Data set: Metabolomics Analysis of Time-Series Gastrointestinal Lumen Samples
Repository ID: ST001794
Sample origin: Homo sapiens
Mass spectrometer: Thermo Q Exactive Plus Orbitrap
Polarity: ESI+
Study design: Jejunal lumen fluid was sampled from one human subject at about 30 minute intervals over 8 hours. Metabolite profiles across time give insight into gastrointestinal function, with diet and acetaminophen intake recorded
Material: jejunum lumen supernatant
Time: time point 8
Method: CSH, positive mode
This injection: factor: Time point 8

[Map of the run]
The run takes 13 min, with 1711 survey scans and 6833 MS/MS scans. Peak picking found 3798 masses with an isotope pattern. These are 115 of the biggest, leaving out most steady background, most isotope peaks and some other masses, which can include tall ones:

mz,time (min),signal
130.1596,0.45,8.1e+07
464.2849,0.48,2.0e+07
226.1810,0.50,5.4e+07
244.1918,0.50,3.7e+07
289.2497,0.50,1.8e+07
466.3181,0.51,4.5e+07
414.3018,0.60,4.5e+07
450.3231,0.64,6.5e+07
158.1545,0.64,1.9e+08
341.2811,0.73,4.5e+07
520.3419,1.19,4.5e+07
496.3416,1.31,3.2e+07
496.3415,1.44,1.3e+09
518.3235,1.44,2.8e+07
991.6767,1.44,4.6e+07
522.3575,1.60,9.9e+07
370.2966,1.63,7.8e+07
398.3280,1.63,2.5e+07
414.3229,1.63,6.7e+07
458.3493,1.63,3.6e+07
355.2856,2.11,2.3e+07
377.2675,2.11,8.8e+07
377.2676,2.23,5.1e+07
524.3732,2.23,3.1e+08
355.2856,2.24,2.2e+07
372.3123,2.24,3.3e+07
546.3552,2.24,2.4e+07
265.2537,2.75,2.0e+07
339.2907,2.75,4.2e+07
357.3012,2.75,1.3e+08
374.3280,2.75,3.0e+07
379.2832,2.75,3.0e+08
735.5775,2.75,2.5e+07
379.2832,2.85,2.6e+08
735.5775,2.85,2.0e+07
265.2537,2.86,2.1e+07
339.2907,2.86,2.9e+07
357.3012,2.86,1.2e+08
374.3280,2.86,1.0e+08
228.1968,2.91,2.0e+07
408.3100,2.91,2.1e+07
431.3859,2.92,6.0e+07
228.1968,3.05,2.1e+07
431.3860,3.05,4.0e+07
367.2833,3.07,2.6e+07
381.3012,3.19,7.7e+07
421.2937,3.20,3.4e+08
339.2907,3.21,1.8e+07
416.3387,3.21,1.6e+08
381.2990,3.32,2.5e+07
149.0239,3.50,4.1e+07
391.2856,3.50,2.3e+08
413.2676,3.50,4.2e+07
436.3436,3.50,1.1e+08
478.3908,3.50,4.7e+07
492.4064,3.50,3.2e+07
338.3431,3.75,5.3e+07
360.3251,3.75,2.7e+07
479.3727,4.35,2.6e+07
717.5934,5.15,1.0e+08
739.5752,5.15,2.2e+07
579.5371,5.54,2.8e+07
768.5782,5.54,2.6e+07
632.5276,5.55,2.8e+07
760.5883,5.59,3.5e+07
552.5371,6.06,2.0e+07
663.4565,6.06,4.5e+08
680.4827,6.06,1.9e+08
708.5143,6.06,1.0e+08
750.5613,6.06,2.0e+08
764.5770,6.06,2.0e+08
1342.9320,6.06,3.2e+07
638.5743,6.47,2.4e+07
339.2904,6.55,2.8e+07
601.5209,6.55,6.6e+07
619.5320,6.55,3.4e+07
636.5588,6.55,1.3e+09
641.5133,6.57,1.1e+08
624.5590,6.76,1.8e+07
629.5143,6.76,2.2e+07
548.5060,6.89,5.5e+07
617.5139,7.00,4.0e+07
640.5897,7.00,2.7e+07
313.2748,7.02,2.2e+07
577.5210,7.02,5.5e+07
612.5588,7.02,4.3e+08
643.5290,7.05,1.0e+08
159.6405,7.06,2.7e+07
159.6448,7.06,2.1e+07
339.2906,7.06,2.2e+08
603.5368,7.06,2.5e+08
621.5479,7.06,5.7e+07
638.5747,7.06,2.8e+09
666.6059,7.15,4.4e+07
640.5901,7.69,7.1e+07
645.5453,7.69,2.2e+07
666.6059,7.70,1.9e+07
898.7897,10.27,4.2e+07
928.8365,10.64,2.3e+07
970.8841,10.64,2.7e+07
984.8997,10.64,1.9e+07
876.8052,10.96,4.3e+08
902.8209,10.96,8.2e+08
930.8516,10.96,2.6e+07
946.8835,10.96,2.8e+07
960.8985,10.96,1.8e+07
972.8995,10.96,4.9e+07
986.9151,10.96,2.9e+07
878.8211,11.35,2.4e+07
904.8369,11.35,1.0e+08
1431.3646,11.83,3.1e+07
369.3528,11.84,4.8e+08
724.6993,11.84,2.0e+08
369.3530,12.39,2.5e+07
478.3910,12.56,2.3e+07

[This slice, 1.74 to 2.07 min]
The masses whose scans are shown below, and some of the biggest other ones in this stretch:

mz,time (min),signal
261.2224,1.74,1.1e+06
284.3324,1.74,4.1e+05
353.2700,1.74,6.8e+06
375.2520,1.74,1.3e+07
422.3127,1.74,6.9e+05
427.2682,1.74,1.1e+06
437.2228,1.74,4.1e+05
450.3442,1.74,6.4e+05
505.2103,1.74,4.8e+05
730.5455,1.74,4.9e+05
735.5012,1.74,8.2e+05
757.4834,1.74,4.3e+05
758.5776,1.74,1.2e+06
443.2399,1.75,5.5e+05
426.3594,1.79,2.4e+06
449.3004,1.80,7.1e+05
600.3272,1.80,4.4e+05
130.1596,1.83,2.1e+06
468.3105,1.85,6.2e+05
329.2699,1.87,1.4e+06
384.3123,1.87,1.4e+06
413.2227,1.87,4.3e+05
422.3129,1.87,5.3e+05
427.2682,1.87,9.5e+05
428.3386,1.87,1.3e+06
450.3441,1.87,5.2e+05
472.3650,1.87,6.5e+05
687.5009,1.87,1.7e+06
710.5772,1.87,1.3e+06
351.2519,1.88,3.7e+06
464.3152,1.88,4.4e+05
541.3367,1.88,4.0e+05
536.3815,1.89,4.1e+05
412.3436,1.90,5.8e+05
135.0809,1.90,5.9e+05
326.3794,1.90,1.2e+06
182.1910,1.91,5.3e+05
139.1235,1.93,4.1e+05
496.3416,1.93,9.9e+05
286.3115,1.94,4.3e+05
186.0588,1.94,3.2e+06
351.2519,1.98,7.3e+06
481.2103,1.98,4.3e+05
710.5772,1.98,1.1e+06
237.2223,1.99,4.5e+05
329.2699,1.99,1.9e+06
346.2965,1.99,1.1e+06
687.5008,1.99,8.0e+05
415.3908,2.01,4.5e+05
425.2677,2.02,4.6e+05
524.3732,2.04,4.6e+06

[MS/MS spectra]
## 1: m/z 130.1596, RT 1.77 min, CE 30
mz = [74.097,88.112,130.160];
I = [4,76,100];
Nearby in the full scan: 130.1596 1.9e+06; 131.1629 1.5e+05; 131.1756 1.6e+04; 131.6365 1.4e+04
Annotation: Fragment formulas: 88.112 C5H14N+, 74.097 C4H12N+. Ion formula C8H20N+; adduct and structure open.

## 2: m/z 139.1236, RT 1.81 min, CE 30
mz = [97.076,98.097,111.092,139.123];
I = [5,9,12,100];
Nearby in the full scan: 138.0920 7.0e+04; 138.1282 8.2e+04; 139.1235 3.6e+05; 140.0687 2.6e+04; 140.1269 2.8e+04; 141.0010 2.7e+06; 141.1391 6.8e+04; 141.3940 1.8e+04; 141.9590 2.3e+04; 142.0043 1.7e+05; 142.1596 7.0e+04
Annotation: Fragment formulas: 111.092 C6H11N2+, 98.097 C6H12N+. Ion formula C8H15N2+; adduct and structure open.

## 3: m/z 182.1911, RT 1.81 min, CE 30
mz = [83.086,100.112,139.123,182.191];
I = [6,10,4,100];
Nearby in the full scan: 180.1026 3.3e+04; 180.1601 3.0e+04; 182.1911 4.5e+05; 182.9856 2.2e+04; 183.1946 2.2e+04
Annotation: Assigned product ions: 100.112 C6H14N+, 83.086 C6H11+. Ion formula C12H24N+; adduct and structure open.

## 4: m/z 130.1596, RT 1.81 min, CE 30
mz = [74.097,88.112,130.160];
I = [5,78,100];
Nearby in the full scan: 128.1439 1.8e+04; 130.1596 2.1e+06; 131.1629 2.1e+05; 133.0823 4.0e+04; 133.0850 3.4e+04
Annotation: Fragment formulas: 88.112 C5H14N+, 74.097 C4H12N+. Ion formula C8H20N+; adduct and structure open. Class: Organonitrogen compounds.

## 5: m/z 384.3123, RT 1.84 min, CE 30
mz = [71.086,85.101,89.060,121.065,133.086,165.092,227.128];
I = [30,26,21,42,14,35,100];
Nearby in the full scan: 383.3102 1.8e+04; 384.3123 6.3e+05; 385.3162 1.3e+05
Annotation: Peaks explained: 227.128 C12H19O4+, 165.092 C10H13O2+, 121.065 C8H9O+, 85.101 C6H13+, 71.086 C5H11+. C22H42NO4+; most likely C22H38O4 as [M+NH4]+. No structure assigned.
Structure candidates for C22H38O4 [M+NH4]+, most likely first:
2-[2-(2-decoxyethoxy)ethoxy]ethoxybenzene, CCCCCCCCCCOCCOCCOCCOc1ccccc1 12%
something else 88%

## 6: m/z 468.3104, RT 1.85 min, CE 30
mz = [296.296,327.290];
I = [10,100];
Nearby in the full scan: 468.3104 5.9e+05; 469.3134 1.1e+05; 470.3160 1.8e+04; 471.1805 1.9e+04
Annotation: Assigned ions: 327.290 C20H39O3+, 296.296 C19H38NO+. Fragments are those of a lysophosphatidylethanolamine. Mass fits LPE 17:0, C22H46NO7P, as [M+H]+.

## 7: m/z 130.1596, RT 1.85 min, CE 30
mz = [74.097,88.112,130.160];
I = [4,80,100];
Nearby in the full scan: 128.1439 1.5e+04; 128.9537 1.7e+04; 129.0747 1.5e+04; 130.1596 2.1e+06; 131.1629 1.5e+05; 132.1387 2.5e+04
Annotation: Fragment formulas: 88.112 C5H14N+, 74.097 C4H12N+. Ion formula C8H20N+; adduct and structure open.

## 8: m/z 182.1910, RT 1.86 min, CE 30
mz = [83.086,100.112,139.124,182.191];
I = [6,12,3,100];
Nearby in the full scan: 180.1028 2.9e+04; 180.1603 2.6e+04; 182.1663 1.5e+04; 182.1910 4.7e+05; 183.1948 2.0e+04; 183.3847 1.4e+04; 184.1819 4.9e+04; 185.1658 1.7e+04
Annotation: Fragment formulas: 100.112 C6H14N+, 83.086 C6H11+. Ion formula C12H24N+; adduct and structure open.

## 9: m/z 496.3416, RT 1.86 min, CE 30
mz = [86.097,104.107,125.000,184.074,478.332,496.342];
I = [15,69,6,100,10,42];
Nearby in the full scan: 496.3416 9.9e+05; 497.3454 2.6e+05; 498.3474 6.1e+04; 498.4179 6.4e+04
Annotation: Peaks explained: 184.074 C5H15NO4P+, 104.107 C5H14NO+, 86.097 C5H12N+. lysophosphatidylcholine; LPC 16:0; C24H50NO7P; [M+H]+.

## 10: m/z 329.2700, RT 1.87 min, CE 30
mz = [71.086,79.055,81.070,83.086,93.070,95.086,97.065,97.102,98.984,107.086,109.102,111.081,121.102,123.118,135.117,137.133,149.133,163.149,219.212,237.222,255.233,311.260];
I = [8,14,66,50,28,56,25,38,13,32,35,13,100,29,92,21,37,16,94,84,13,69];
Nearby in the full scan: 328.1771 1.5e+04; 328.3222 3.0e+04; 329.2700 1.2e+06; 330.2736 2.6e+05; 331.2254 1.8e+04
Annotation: Fragment formulas: 219.212 C16H27+, 121.102 C9H13+. C19H37O4+; most likely C19H36O4 as [M+H]+. No structure assigned.

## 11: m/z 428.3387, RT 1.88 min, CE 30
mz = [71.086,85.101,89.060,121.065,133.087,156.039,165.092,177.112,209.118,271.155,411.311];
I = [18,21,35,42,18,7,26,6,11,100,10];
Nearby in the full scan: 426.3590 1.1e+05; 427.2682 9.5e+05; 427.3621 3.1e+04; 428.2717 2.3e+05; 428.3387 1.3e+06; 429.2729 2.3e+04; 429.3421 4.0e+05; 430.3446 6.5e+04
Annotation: Fragments: 271.155 C14H23O5+, 209.118 C12H17O3+, 165.092 C10H13O2+, 121.065 C8H9O+, 85.101 C6H13+, 71.086 C5H11+. C24H46NO5+; most likely C24H42O5 as [M+NH4]+. No structure assigned.

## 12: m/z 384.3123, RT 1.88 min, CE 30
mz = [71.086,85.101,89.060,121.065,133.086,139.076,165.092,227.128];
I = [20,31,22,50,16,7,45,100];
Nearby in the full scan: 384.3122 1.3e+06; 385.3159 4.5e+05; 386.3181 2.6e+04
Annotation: Peaks explained: 227.128 C12H19O4+, 165.092 C10H13O2+, 139.076 C8H11O2+, 121.065 C8H9O+, 85.101 C6H13+, 71.086 C5H11+. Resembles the [M+NH4]+ spectrum of MG 18:3 (m/z 370.2952); the precursor differs by +CH2. Likely C22H38O4, observed as [M+NH4]+. Suggests one more CH2 (methylated form or homolog). The scaffold is a hypothesis.

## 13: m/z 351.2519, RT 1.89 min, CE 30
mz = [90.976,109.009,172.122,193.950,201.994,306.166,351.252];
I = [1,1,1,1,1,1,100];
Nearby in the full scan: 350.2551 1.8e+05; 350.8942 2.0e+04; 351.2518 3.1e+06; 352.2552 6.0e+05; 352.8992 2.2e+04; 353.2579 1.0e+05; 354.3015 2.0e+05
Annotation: Comes out with scan 10, and the two masses fit one molecule, C19H36O4, as [M+H]+ there and [M+Na]+ here. That would make the ion C19H36NaO4+.

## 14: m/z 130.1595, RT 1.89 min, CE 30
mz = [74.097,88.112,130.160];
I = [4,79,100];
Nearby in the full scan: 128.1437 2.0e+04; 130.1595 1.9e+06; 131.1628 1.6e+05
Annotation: Fragments: 88.112 C5H14N+, 74.097 C4H12N+. Ion formula C8H20N+; adduct and structure open.

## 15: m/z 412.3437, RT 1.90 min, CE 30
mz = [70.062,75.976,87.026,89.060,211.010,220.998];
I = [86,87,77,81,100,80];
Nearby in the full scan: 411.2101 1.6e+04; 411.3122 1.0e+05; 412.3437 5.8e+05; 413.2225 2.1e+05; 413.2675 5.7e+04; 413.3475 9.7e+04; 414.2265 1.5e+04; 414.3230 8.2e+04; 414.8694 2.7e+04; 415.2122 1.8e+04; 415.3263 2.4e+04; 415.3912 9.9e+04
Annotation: Ion formula C24H46NO4+; adduct and structure open. A better scan would help confirm this. Some main peaks are unassigned, so the spectrum may be mixed.

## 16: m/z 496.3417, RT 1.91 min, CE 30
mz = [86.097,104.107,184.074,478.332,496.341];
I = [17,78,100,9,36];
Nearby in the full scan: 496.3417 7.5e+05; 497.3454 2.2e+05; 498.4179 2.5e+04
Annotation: Fragments: 184.074 C5H15NO4P+, 104.107 C5H14NO+. [M+H]+ of LPC 16:0, C24H50NO7P (rule-based lipid annotation). The spectrum gives chain length, not branching or attachment site.

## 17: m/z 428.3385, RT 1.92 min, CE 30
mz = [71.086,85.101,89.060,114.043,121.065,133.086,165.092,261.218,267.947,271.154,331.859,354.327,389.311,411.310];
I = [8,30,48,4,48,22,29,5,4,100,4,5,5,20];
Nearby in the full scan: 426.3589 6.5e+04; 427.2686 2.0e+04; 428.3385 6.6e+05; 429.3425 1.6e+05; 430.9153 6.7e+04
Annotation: Assigned ions: 271.154 C14H23O5+, 165.092 C10H13O2+, 121.065 C8H9O+, 85.101 C6H13+, 71.086 C5H11+. C24H46NO5+; most likely C24H42O5 as [M+NH4]+. No structure assigned.

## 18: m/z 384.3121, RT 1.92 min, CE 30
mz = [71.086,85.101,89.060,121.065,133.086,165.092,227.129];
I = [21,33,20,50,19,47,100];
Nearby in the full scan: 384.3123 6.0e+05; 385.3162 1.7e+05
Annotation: Fragment formulas: 227.129 C12H19O4+, 165.092 C10H13O2+, 121.065 C8H9O+, 85.101 C6H13+, 71.086 C5H11+. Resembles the [M+NH4]+ spectrum of MG 18:3 (m/z 370.2952); the precursor differs by +CH2. That gives C22H38O4 ([M+NH4]+). Reads as one more CH2 (methylated form or homolog). The formula is firmer than the structure.

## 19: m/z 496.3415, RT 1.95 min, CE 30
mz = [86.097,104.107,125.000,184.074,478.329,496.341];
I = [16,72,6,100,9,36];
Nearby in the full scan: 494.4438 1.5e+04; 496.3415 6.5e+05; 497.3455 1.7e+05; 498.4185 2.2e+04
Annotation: Peaks explained: 184.074 C5H15NO4P+, 104.107 C5H14NO+, 86.097 C5H12N+. [M+H]+ of LPC 16:0, C24H50NO7P (rule-based lipid annotation).

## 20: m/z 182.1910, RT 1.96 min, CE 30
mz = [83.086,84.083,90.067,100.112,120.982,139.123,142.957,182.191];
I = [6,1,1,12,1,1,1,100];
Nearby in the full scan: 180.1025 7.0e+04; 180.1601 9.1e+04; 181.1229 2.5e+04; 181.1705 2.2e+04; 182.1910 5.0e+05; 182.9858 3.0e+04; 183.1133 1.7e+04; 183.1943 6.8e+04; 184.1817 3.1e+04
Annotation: Peaks explained: 100.112 C6H14N+, 83.086 C6H11+. Ion formula C12H24N+; adduct and structure open.

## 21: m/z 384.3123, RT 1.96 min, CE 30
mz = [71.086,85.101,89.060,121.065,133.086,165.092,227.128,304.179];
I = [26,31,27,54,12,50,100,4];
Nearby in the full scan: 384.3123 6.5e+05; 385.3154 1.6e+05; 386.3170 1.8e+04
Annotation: Peaks explained: 227.128 C12H19O4+, 165.092 C10H13O2+, 121.065 C8H9O+, 85.101 C6H13+. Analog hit: MG 18:3 | [M+NH4]+ | delta +14.0157 | +CH2. That gives C22H38O4 ([M+NH4]+). Most simply one more CH2 (methylated form or homolog), position undetermined. The formula is firmer than the structure.

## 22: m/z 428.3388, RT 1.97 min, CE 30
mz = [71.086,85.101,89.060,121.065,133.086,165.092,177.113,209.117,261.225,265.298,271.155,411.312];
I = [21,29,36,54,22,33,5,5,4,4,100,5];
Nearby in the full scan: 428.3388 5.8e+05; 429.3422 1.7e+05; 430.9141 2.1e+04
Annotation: Fragment formulas: 271.155 C14H23O5+, 165.092 C10H13O2+, 121.065 C8H9O+. Ion formula C24H46NO5+; adduct and structure open.

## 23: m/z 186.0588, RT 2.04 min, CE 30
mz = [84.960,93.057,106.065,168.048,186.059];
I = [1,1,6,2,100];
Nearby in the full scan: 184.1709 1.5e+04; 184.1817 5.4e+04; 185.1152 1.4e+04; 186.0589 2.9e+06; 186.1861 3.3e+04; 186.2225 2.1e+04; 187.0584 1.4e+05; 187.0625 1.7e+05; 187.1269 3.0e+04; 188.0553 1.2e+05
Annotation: Losses from the precursor: H2O to 168.048. Tentative composition C8H12NO2S+. The call may need more than this one scan.

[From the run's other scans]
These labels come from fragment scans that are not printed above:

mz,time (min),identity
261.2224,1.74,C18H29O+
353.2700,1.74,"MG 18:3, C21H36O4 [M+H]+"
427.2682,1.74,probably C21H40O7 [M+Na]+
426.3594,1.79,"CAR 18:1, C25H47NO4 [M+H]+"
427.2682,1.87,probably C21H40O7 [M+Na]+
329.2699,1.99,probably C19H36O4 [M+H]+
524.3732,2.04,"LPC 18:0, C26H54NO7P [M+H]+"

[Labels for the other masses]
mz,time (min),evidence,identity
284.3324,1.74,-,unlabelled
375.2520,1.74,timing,probably [M+Na]+ of the molecule that gives 353.2700 (MG 18:3)
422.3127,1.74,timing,probably [M+NH4]+ of the molecule that gives 427.2682 (C21H40O7)
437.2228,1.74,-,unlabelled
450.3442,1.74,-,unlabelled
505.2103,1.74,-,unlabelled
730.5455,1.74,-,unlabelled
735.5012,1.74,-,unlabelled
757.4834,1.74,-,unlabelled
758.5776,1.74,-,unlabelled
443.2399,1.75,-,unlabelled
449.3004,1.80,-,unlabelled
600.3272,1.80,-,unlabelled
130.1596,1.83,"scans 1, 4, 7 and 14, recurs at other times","C8H20N+ (perhaps background, or a peak's tail)"
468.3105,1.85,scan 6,"LPE 17:0, C22H46NO7P [M+H]+"
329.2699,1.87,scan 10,probably C19H36O4 [M+H]+
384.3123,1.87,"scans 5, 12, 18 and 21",probably C22H38O4 [M+NH4]+
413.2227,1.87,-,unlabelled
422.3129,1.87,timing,probably [M+NH4]+ of the molecule that gives 427.2682 (C21H40O7)
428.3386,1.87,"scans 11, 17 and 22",probably C24H42O5 [M+NH4]+
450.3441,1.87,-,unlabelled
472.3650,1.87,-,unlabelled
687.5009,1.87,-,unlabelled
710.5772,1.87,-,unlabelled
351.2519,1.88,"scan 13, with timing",probably [M+Na]+ of the molecule that gives 329.2699 (C19H36O4)
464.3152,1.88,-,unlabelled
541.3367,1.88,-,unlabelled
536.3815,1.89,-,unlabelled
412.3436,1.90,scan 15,probably C24H46NO4+ (the spectrum may be mixed)
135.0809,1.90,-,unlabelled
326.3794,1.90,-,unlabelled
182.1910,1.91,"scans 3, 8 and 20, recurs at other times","C12H24N+ (perhaps background, or a peak's tail)"
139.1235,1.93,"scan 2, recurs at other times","C8H15N2+ (perhaps background, or a peak's tail)"
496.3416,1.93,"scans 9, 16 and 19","LPC 16:0, C24H50NO7P [M+H]+"
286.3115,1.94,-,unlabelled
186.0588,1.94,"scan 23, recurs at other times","tentatively C8H12NO2S+ (perhaps background, or a peak's tail)"
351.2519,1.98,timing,probably [M+Na]+ of the molecule that gives 329.2699 (C19H36O4)
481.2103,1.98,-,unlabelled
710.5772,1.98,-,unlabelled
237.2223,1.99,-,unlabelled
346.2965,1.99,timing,probably [M+NH4]+ of the molecule that gives 329.2699 (C19H36O4)
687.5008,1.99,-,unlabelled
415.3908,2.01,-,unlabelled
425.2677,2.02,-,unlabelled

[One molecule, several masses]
- At 1.74 min, 2 masses probably come from one molecule, MG 18:3 (C21H36O4): 353.2700 [M+H]+ and 375.2520 [M+Na]+.
- At 1.74 min, 2 masses probably come from one molecule, C21H40O7: 427.2682 [M+Na]+ and 422.3127 [M+NH4]+.
- At 1.87 min, 2 masses probably come from one molecule, C19H36O4: 329.2699 [M+H]+ and 351.2519 [M+Na]+.
- At 1.87 min, 2 masses probably come from one molecule, C21H40O7: 427.2682 [M+Na]+ and 422.3129 [M+NH4]+.
- At 1.99 min, 3 masses probably come from one molecule, C19H36O4: 329.2699 [M+H]+, 351.2519 [M+Na]+ and 346.2965 [M+NH4]+.